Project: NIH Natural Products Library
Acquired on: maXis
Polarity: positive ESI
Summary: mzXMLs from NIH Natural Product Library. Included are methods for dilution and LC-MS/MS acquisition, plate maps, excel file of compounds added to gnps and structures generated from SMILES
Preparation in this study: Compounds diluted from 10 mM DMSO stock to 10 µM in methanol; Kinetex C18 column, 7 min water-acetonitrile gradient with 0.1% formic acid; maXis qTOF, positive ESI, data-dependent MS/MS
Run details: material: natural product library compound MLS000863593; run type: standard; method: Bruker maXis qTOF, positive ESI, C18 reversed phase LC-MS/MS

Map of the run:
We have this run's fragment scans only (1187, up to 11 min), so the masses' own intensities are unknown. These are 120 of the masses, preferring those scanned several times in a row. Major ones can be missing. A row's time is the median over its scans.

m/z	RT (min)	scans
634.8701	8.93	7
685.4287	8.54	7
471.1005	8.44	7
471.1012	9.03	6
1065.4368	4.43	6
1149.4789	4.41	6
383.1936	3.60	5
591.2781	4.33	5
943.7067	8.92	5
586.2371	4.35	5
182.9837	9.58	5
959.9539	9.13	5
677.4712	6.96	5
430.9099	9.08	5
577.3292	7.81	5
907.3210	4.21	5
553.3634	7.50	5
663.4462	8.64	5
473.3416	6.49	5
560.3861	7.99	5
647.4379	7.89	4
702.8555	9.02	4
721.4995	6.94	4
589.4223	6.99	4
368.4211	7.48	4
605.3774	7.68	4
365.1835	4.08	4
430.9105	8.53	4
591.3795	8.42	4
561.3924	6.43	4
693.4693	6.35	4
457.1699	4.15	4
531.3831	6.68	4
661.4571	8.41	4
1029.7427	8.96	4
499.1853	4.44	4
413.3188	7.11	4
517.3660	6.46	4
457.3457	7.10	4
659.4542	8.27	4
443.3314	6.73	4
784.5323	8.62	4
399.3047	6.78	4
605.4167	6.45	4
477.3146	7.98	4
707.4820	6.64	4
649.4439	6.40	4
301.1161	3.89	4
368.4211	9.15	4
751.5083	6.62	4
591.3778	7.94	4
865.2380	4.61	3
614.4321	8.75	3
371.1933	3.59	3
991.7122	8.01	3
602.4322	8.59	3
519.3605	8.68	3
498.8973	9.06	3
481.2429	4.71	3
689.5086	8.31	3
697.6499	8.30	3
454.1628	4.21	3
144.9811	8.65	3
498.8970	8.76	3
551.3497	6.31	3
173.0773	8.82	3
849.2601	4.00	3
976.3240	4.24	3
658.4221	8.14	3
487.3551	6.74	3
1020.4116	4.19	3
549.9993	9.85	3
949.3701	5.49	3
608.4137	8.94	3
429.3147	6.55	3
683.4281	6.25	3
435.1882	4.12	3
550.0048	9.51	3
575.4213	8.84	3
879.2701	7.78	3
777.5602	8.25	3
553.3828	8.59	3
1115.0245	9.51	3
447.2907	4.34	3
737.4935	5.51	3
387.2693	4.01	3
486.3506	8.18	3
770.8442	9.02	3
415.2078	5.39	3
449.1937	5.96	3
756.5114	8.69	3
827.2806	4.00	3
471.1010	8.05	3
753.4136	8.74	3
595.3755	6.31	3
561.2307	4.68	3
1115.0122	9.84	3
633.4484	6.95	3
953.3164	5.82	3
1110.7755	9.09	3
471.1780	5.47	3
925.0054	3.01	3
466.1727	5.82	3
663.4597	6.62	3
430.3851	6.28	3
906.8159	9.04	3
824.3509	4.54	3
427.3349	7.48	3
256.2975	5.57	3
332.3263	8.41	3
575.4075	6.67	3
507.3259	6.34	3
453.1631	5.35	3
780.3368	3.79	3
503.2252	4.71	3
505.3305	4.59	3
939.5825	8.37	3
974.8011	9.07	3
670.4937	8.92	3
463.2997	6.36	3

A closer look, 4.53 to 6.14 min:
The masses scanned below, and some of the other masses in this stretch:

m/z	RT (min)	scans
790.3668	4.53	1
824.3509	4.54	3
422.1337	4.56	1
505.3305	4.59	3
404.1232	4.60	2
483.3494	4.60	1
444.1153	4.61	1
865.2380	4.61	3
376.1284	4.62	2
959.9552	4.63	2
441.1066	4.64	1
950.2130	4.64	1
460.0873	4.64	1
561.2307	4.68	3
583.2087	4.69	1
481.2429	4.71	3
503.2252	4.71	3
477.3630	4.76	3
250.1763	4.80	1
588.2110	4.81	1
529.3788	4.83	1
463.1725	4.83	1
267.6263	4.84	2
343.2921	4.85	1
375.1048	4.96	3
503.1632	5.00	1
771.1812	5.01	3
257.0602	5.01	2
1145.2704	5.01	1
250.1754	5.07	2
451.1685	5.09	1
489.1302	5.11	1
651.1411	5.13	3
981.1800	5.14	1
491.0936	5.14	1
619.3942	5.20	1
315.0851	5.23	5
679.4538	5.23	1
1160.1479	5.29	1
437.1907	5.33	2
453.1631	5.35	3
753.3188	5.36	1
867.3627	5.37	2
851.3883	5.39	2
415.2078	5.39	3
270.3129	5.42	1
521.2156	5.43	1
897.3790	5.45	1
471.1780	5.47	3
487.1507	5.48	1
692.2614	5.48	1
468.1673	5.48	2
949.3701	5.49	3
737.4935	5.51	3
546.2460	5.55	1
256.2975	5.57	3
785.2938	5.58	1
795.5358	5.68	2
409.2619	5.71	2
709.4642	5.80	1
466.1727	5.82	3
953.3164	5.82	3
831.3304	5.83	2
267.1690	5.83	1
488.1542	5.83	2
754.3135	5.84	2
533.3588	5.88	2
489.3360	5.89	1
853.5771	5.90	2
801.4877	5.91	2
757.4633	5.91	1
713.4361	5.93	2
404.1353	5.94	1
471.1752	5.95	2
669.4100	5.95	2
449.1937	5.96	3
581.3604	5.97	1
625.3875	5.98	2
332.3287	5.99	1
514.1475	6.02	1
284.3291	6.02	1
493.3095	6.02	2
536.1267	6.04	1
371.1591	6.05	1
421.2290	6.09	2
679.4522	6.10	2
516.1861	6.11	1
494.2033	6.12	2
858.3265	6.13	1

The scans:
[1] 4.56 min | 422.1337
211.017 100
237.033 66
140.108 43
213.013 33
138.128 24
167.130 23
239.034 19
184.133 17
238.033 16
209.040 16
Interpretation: Level 3: C21H24ClNO6 | [M+H]+ | CC(Oc1cc2oc(=O)cc(C)c2cc1Cl)C(=O)NCC1CCC(C(=O)O)CC1 or isomer.
Peak assignments: 239.034 C8H12ClO6+ (C13H13N lost); 238.033 C10H8NO6+ (C11H17Cl lost); 237.033 C12H10ClO3+ (C9H15NO3 lost); 213.013 C13H6ClO+; 184.133 C10H18NO2+; 140.108 C8H14NO+; 138.128 C9H16N+

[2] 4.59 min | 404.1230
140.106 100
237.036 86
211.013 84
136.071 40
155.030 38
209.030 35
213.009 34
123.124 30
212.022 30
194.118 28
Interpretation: Ion formula probably C21H23ClNO5+. Much of the strong signal is not assigned to this ion.

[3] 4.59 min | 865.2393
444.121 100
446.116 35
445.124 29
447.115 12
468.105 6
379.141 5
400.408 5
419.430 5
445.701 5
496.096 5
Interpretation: Elutes with scan 1, and the two masses fit one molecule, C21H24ClNO6, as [M+H]+ there and [2M+Na]+ here. Tentatively Cc1cc(=O)oc2cc(OC(C)C(=O)NCC3CCC(C(=O)O)CC3)c(Cl)cc12 (C21H24ClNO6, [2M+Na]+). This ion alone may not settle the call. (p = 0.57)

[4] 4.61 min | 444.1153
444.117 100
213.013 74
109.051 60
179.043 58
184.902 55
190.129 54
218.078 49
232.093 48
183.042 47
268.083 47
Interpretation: Appears at about the same time as scan 1, and the two masses fit one molecule, C21H24ClNO6, as [M+H]+ there and [M+Na]+ here. Tentatively Cc1cc(=O)oc2cc(OC(C)C(=O)NCC3CCC(C(=O)O)CC3)c(Cl)cc12 (C21H24ClNO6, [M+Na]+). This ion alone may not settle the call. (p = 0.60).
Peak assignments: 444.117 precursor; 268.083 C12H14NO6+ (C9H10ClNa lost); 232.093 C11H15NNaO3+; 218.078 C10H13NNaO3+; 213.013 C13H6ClO+; 109.051 C3H9O4+

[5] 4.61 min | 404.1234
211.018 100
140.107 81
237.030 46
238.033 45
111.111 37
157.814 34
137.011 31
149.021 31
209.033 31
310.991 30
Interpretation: Ion formula probably C21H23ClNO5+. A better scan would help confirm this. (p = 0.77).
Peak assignments: 237.030 C12H10ClO3+ (C9H13NO2 lost); 140.107 C8H14NO+

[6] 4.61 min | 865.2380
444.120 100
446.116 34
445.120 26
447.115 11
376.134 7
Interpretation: Elutes with scan 1, and together they fit one molecule, C21H24ClNO6, as [M+H]+ there and [2M+Na]+ here. Tentatively Cc1cc(=O)oc2cc(OC(C)C(=O)NCC3CCC(C(=O)O)CC3)c(Cl)cc12 (C21H24ClNO6, [2M+Na]+). This ion alone may not settle the call. (p = 0.54)

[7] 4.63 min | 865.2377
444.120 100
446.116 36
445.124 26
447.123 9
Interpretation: Comes out with scan 1, and the two masses fit one molecule, C21H24ClNO6, as [M+H]+ there and [2M+Na]+ here. Tentatively Cc1cc(=O)oc2cc(OC(C)C(=O)NCC3CCC(C(=O)O)CC3)c(Cl)cc12 (C21H24ClNO6, [2M+Na]+). This ion alone may not settle the call. (p = 0.56)

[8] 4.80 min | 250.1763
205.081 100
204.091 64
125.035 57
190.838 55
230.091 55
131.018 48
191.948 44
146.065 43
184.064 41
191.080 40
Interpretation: Ion formula probably C13H25NNaO2+. This ion alone may not settle the call. Much of the strong signal is not assigned to this ion.

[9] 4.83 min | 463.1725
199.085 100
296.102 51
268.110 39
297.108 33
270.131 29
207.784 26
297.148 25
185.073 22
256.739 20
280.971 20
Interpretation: Ion formula probably C27H27O7+. This ion alone may not settle the call. Much of the strong signal is not assigned to this ion.

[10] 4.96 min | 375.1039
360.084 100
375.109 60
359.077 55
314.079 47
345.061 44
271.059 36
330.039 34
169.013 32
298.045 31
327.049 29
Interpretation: Tentative: 4',5-Dihydroxy-3',5',6,7-tetramethoxyflavone (C19H18O8, [M+H]+), COc1cc(-c2cc(=O)c3c(O)c(OC)c(OC)cc3o2)cc(OC)c1O, or a close isomer. Belongs to Phenylpropanoids and polyketides / Flavonoids.
Peak assignments: 375.109 precursor; 359.077 C18H15O8+ (CH4 lost); 345.061 C17H13O8+ (C2H6 lost); 327.049 C17H11O7+; 271.059 C15H11O5+ (C4H8O3 lost); 169.013 C7H5O5+

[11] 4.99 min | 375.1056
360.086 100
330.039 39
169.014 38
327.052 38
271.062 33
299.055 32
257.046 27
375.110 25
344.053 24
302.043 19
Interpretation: Ion formula C19H19O8+; adduct and structure open. (p = 0.99). Class: Flavonoids.
Peak assignments: 375.110 precursor; 327.052 C17H11O7+; 299.055 C16H11O6+ (C3H8O2 lost); 271.062 C15H11O5+ (C4H8O3 lost); 257.046 C14H9O5+ (C5H10O3 lost); 169.014 C7H5O5+

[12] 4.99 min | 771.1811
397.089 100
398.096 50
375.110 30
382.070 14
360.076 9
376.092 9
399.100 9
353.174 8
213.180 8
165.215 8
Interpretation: Elutes with scan 10, and together they fit one molecule, C19H18O8, as [M+H]+ there and [2M+Na]+ here. That would make the ion C38H36NaO16+.

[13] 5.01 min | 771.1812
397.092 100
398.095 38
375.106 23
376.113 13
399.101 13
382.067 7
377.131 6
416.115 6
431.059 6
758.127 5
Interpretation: Comes out with scan 10, and the two masses fit one molecule, C19H18O8, as [M+H]+ there and [2M+Na]+ here. That would make the ion C38H36NaO16+.

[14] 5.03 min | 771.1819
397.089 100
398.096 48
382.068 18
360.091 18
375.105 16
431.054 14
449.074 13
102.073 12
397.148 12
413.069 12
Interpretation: Elutes with scan 10, and the two masses fit one molecule, C19H18O8, as [M+H]+ there and [2M+Na]+ here. So this ion is probably C38H36NaO16+.

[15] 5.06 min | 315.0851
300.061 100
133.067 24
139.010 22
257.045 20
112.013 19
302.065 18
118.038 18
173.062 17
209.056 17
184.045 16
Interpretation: [M+H]+ of C17H14O6; a weak lead is Pectolinarigenin, COc1ccc(-c2cc(=O)c3c(O)c(OC)c(O)cc3o2)cc1 or something close to it. Much of the strong signal is not assigned to this ion.

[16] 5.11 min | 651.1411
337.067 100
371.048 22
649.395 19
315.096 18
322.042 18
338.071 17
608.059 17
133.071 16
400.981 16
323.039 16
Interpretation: Ion formula C34H28NaO12+; adduct and structure open. This ion alone may not settle the call.

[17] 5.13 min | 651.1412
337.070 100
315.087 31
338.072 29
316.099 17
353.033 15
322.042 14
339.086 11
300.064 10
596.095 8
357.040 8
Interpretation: Likely Pectolinarigenin, COc1ccc(-c2cc(=O)c3c(O)c(OC)c(O)cc3o2)cc1 or a close isomer (C17H14O6, [2M+Na]+). (p = 0.82) Class: Flavonoids. This ion alone may not settle the call.

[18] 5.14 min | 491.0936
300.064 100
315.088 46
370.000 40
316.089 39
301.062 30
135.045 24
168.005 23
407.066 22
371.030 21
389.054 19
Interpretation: Formula candidates: C21H19N2O12+, score 0.12. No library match.

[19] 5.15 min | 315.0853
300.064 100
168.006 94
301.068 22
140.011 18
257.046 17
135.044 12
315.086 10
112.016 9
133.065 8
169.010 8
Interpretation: [M+H]+, C17H14O6, COc1ccc(-c2cc(=O)c3c(O)c(OC)c(O)cc3o2)cc1, Pectolinarigenin [level 2]. (Phenylpropanoids and polyketides / Flavonoids).
Peak assignments: 315.086 precursor; 257.046 C14H9O5+ (C3H6O lost); 135.044 C8H7O2+ (C9H8O4 lost); 133.065 C9H9O+ (C8H6O5 lost)

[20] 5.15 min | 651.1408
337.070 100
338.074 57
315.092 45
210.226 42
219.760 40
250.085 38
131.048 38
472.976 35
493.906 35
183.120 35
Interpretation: Likely Pectolinarigenin, COc1ccc(-c2cc(=O)c3c(O)c(OC)c(O)cc3o2)cc1 or a close isomer (C17H14O6, [2M+Na]+). (p = 0.85) Class: Flavonoids. This ion alone may not settle the call.

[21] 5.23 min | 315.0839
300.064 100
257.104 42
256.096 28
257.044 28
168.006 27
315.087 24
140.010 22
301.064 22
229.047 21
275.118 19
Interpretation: Likely Pectolinarigenin, COc1ccc(-c2cc(=O)c3c(O)c(OC)c(O)cc3o2)cc1 or a close isomer (C17H14O6, [M+H]+).

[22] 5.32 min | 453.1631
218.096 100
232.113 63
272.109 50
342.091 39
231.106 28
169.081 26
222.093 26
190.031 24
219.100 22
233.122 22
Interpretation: Ion formula probably C28H25N2O2S+. A better scan would help confirm this. (p = 0.73).
Peak assignments: 218.096 C16H12N+; 169.081 C8H13N2S+
Chance of each structure for C28H24N2O2S [M+H]+: 0.24 COc1ccccc1C1C(=O)C2Cc3c([nH]c4ccccc34)C(c3ccc(C)cc3)N2C1=S; 0.76 none of these

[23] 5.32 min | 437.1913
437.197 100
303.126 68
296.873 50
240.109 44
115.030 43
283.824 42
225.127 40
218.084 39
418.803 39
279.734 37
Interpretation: Ion formula probably C24H30NaO6+. A better scan would help confirm this. Much of the strong signal is not assigned to this ion.

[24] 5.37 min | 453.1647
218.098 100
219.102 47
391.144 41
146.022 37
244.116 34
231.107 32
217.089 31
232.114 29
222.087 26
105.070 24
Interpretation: Ion formula probably C28H25N2O2S+. A better scan would help confirm this. (p = 0.73).
Peak assignments: 218.098 C16H12N+; 105.070 C8H9+
Chance of each structure for C28H24N2O2S [M+H]+: 0.24 COc1ccccc1C1C(=O)C2Cc3c([nH]c4ccccc34)C(c3ccc(C)cc3)N2C1=S; 0.76 none of these

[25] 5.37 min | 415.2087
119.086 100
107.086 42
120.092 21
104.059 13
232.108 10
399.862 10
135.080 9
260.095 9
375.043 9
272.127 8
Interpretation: Ion formula probably C22H32NaO6+. (p = 0.61).
Peak assignments: 119.086 C9H11+; 107.086 C8H11+
Chance of each structure for C22H32O6 [M+Na]+: 0.11 CC(=O)OC1(C)C(OC(=O)C2(C)OC2C)CCC2(C)CC(=O)C(=C(C)C)CC21; 0.89 none of these

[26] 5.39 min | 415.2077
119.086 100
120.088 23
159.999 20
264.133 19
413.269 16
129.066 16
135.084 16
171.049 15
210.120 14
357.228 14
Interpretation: [M+Na]+ of C22H32O6; a weak lead is CC(=O)OCC(=CC(=O)O)CCC1C(C=O)=CC(O)C2C(C)(C)CCCC12C or something close to it. A better scan would help confirm this. (p = 0.69).
Peak assignments: 119.086 C9H11+
Chance of each structure for C22H32O6 [M+Na]+: 0.35 CC(=O)OCC(=CC(=O)O)CCC1C(C=O)=CC(O)C2C(C)(C)CCCC12C; 0.65 none of these

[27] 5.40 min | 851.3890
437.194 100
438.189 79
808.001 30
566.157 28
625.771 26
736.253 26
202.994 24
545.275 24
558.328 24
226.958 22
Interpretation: Ion formula probably C48H60NaO12+. A better scan would help confirm this.

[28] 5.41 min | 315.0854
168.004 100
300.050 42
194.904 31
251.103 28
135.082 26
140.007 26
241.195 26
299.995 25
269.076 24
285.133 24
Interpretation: [M+H]+ of C17H14O6; a weak lead is Pectolinarigenin, COc1ccc(-c2cc(=O)c3c(O)c(OC)c(O)cc3o2)cc1 or something close to it. Much of the strong signal is not assigned to this ion.

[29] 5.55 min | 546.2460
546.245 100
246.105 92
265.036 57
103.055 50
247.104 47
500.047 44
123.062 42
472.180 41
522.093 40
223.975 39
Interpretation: Formula candidates: C25H41NO10P+, score 0.16. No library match.

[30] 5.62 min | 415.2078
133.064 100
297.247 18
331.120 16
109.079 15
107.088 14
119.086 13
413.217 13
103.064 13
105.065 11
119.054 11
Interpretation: Ion formula probably C24H31O6+. A better scan would help confirm this.

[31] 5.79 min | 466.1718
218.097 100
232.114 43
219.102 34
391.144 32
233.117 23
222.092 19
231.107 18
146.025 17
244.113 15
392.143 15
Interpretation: C28H24N3O4+; most likely C28H23N3O4 as [M+H]+. No structure assigned. (p = 0.95).
Peak assignments: 392.143 C25H18N3O2+ (C3H6O2 lost); 391.144 C26H19N2O2+ (C2H5NO2 lost); 244.113 C18H14N+; 233.117 C14H17O3+; 232.114 C17H14N+; 222.092 C15H12NO+; 218.097 C16H12N+

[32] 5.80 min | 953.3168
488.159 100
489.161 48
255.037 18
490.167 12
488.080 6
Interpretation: Appears at about the same time as scan 31, and together they fit one molecule, C28H23N3O4, as [M+H]+ there and [2M+Na]+ here. That would make the ion C56H46N6NaO8+.

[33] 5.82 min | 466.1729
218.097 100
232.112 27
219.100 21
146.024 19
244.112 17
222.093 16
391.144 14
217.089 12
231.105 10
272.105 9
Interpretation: [M+H]+ of C28H23N3O4; a weak lead is COC(=O)c1ccccc1N1C(=O)C2Cc3c([nH]c4ccccc34)C(c3ccc(C)cc3)N2C1=O or something close to it. (p = 0.50). Class: Indoles and derivatives.
Peak assignments: 391.144 C26H19N2O2+ (C2H5NO2 lost); 244.112 C18H14N+; 232.112 C17H14N+; 222.093 C15H12NO+; 218.097 C16H12N+

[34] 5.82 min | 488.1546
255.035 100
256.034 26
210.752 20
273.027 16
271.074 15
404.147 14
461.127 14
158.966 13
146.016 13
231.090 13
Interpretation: Elutes with scan 33, and the two masses fit one molecule, C28H23N3O4, as [M+H]+ there and [M+Na]+ here. The ion is then C28H23N3NaO4+.

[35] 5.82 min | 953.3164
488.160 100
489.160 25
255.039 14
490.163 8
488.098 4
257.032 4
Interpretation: Appears at about the same time as scan 33, and the two masses fit one molecule, C28H23N3O4, as [M+H]+ there and [2M+Na]+ here. The ion is then C56H46N6NaO8+.

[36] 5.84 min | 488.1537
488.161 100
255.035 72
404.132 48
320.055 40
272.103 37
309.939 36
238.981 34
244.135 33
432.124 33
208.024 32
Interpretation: Appears at about the same time as scan 33, and together they fit one molecule, C28H23N3O4, as [M+H]+ there and [M+Na]+ here. The ion is then C28H23N3NaO4+.
Peak assignments: 488.161 precursor; 404.132 C27H18NO3+ (CH5N2NaO lost)

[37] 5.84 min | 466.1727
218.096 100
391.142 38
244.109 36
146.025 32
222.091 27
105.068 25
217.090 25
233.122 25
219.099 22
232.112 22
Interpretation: C28H24N3O4+; most likely C28H23N3O4 as [M+H]+. No structure assigned. (p = 0.94). Class: Indoles and derivatives.
Peak assignments: 391.142 C26H19N2O2+ (C2H5NO2 lost); 244.109 C13H14N3O2+; 232.112 C17H14N+; 222.091 C15H12NO+; 218.096 C16H12N+; 105.068 C3H9N2O2+

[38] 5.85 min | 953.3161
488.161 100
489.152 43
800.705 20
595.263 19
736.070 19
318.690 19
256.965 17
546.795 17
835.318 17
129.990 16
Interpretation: Appears at about the same time as scan 33, and the two masses fit one molecule, C28H23N3O4, as [M+H]+ there and [2M+Na]+ here. That would make the ion C56H46N6NaO8+.

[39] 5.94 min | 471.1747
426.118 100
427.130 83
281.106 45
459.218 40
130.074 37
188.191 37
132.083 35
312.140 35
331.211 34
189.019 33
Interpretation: Neutral losses: C2H7N to 426.118. No formula scored well. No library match.

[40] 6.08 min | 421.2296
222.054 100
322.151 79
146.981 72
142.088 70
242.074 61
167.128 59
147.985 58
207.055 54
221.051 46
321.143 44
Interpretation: Ion formula probably C18H39NaO7P+.

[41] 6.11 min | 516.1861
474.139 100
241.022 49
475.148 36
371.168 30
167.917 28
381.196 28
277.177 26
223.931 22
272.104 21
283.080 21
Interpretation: Neutral losses: C3H6 to 474.139. Formula candidates: C18H40NNaO8PS2+, score 0.64. If right, neutral C18H40NO8PS2, [M+Na]+. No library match.

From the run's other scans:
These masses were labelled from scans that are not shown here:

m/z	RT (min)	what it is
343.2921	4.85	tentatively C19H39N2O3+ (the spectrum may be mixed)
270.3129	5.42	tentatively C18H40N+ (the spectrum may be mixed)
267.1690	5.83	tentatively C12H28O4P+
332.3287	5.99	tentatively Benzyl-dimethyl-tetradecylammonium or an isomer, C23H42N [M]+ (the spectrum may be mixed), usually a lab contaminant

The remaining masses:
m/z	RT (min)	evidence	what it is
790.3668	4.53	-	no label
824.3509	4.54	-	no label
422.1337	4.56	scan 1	tentatively Cc1cc(=O)oc2cc(OC(C)C(=O)NCC3CCC(C(=O)O)CC3)c(Cl)cc12 or an isomer, C21H24ClNO6 [M+H]+
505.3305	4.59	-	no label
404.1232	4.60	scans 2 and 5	tentatively C21H23ClNO5+ (the spectrum may be mixed)
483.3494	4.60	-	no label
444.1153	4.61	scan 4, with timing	probably [M+Na]+ of the molecule that gives 422.1337 (C21H24ClNO6)
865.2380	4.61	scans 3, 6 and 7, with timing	probably [2M+Na]+ of the molecule that gives 422.1337 (C21H24ClNO6)
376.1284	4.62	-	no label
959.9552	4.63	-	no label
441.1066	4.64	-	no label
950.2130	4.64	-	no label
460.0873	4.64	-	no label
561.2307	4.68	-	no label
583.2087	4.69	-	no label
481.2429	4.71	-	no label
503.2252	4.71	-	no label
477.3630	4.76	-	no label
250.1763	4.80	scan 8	tentatively C13H25NNaO2+ (the spectrum may be mixed)
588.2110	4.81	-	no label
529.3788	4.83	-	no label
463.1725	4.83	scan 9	tentatively C27H27O7+ (the spectrum may be mixed)
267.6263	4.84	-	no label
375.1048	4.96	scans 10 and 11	tentatively 4',5-Dihydroxy-3',5',6,7-tetramethoxyflavone or an isomer, C19H18O8 [M+H]+
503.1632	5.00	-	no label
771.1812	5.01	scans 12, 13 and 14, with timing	probably [2M+Na]+ of the molecule that gives 375.1048 (tentatively 4',5-Dihydroxy-3',5',6,7-tetramethoxyflavone or an isomer)
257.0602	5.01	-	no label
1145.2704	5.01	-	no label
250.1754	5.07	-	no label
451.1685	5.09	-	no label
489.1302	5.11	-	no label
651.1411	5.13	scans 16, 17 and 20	likely Pectolinarigenin or an isomer, C17H14O6 [2M+Na]+
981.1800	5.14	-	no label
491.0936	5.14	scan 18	no label
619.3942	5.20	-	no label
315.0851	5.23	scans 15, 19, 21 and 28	putatively Pectolinarigenin, C17H14O6 [M+H]+
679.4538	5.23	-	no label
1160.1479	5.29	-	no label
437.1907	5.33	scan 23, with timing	tentatively C24H30NaO6+ (the spectrum may be mixed), though it may just be [M+2Na-H]+ of the molecule that gives 415.2078 (C22H32O6)
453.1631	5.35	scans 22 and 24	tentatively C28H25N2O2S+
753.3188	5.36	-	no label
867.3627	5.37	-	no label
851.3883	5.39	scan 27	tentatively C48H60NaO12+
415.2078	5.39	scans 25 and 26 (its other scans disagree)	tentatively CC(=O)OCC(=CC(=O)O)CCC1C(C=O)=CC(O)C2C(C)(C)CCCC12C or an isomer, C22H32O6 [M+Na]+
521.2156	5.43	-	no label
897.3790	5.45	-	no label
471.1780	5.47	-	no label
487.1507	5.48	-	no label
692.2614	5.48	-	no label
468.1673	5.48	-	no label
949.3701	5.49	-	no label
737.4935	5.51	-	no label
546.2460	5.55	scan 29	no label
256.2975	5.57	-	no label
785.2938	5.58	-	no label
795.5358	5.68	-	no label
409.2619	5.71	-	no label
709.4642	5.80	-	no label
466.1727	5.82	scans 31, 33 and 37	tentatively COC(=O)c1ccccc1N1C(=O)C2Cc3c([nH]c4ccccc34)C(c3ccc(C)cc3)N2C1=O or an isomer, C28H23N3O4 [M+H]+
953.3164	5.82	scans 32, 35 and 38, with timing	probably [2M+Na]+ of the molecule that gives 466.1727 (C28H23N3O4)
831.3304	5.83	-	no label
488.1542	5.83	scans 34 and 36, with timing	probably [M+Na]+ of the molecule that gives 466.1727 (C28H23N3O4)
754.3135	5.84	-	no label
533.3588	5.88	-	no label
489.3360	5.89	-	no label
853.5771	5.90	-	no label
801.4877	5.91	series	likely a PEG-type polymer or detergent, one of a series with steps of C2H4O
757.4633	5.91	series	likely a PEG-type polymer or detergent, one of a series with steps of C2H4O
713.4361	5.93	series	likely a PEG-type polymer or detergent, one of a series with steps of C2H4O
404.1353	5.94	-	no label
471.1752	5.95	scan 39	no label
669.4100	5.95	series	likely a PEG-type polymer or detergent, one of a series with steps of C2H4O
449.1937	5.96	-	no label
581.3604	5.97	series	likely a PEG-type polymer or detergent, one of a series with steps of C2H4O
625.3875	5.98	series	likely a PEG-type polymer or detergent, one of a series with steps of C2H4O
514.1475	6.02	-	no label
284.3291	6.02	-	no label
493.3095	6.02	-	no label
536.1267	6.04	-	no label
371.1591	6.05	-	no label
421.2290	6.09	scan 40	tentatively C18H39NaO7P+
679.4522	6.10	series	likely a PEG-type polymer or detergent, one of a series with steps of C2H4O
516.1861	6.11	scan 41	no label
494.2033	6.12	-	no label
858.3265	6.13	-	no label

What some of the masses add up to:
- At 4.56 min, 3 masses probably come from one molecule, tentatively Cc1cc(=O)oc2cc(OC(C)C(=O)NCC3CCC(C(=O)O)CC3)c(Cl)cc12 or an isomer (C21H24ClNO6): 422.1337 [M+H]+, 444.1153 [M+Na]+ and 865.2380 [2M+Na]+.
- At 4.96 min, 2 masses probably come from one molecule, tentatively 4',5-Dihydroxy-3',5',6,7-tetramethoxyflavone or an isomer (C19H18O8): 375.1048 [M+H]+ and 771.1812 [2M+Na]+.
- At 5.82 min, 3 masses probably come from one molecule, tentatively COC(=O)c1ccccc1N1C(=O)C2Cc3c([nH]c4ccccc34)C(c3ccc(C)cc3)N2C1=O or an isomer (C28H23N3O4): 466.1727 [M+H]+, 488.1542 [M+Na]+ and 953.3164 [2M+Na]+.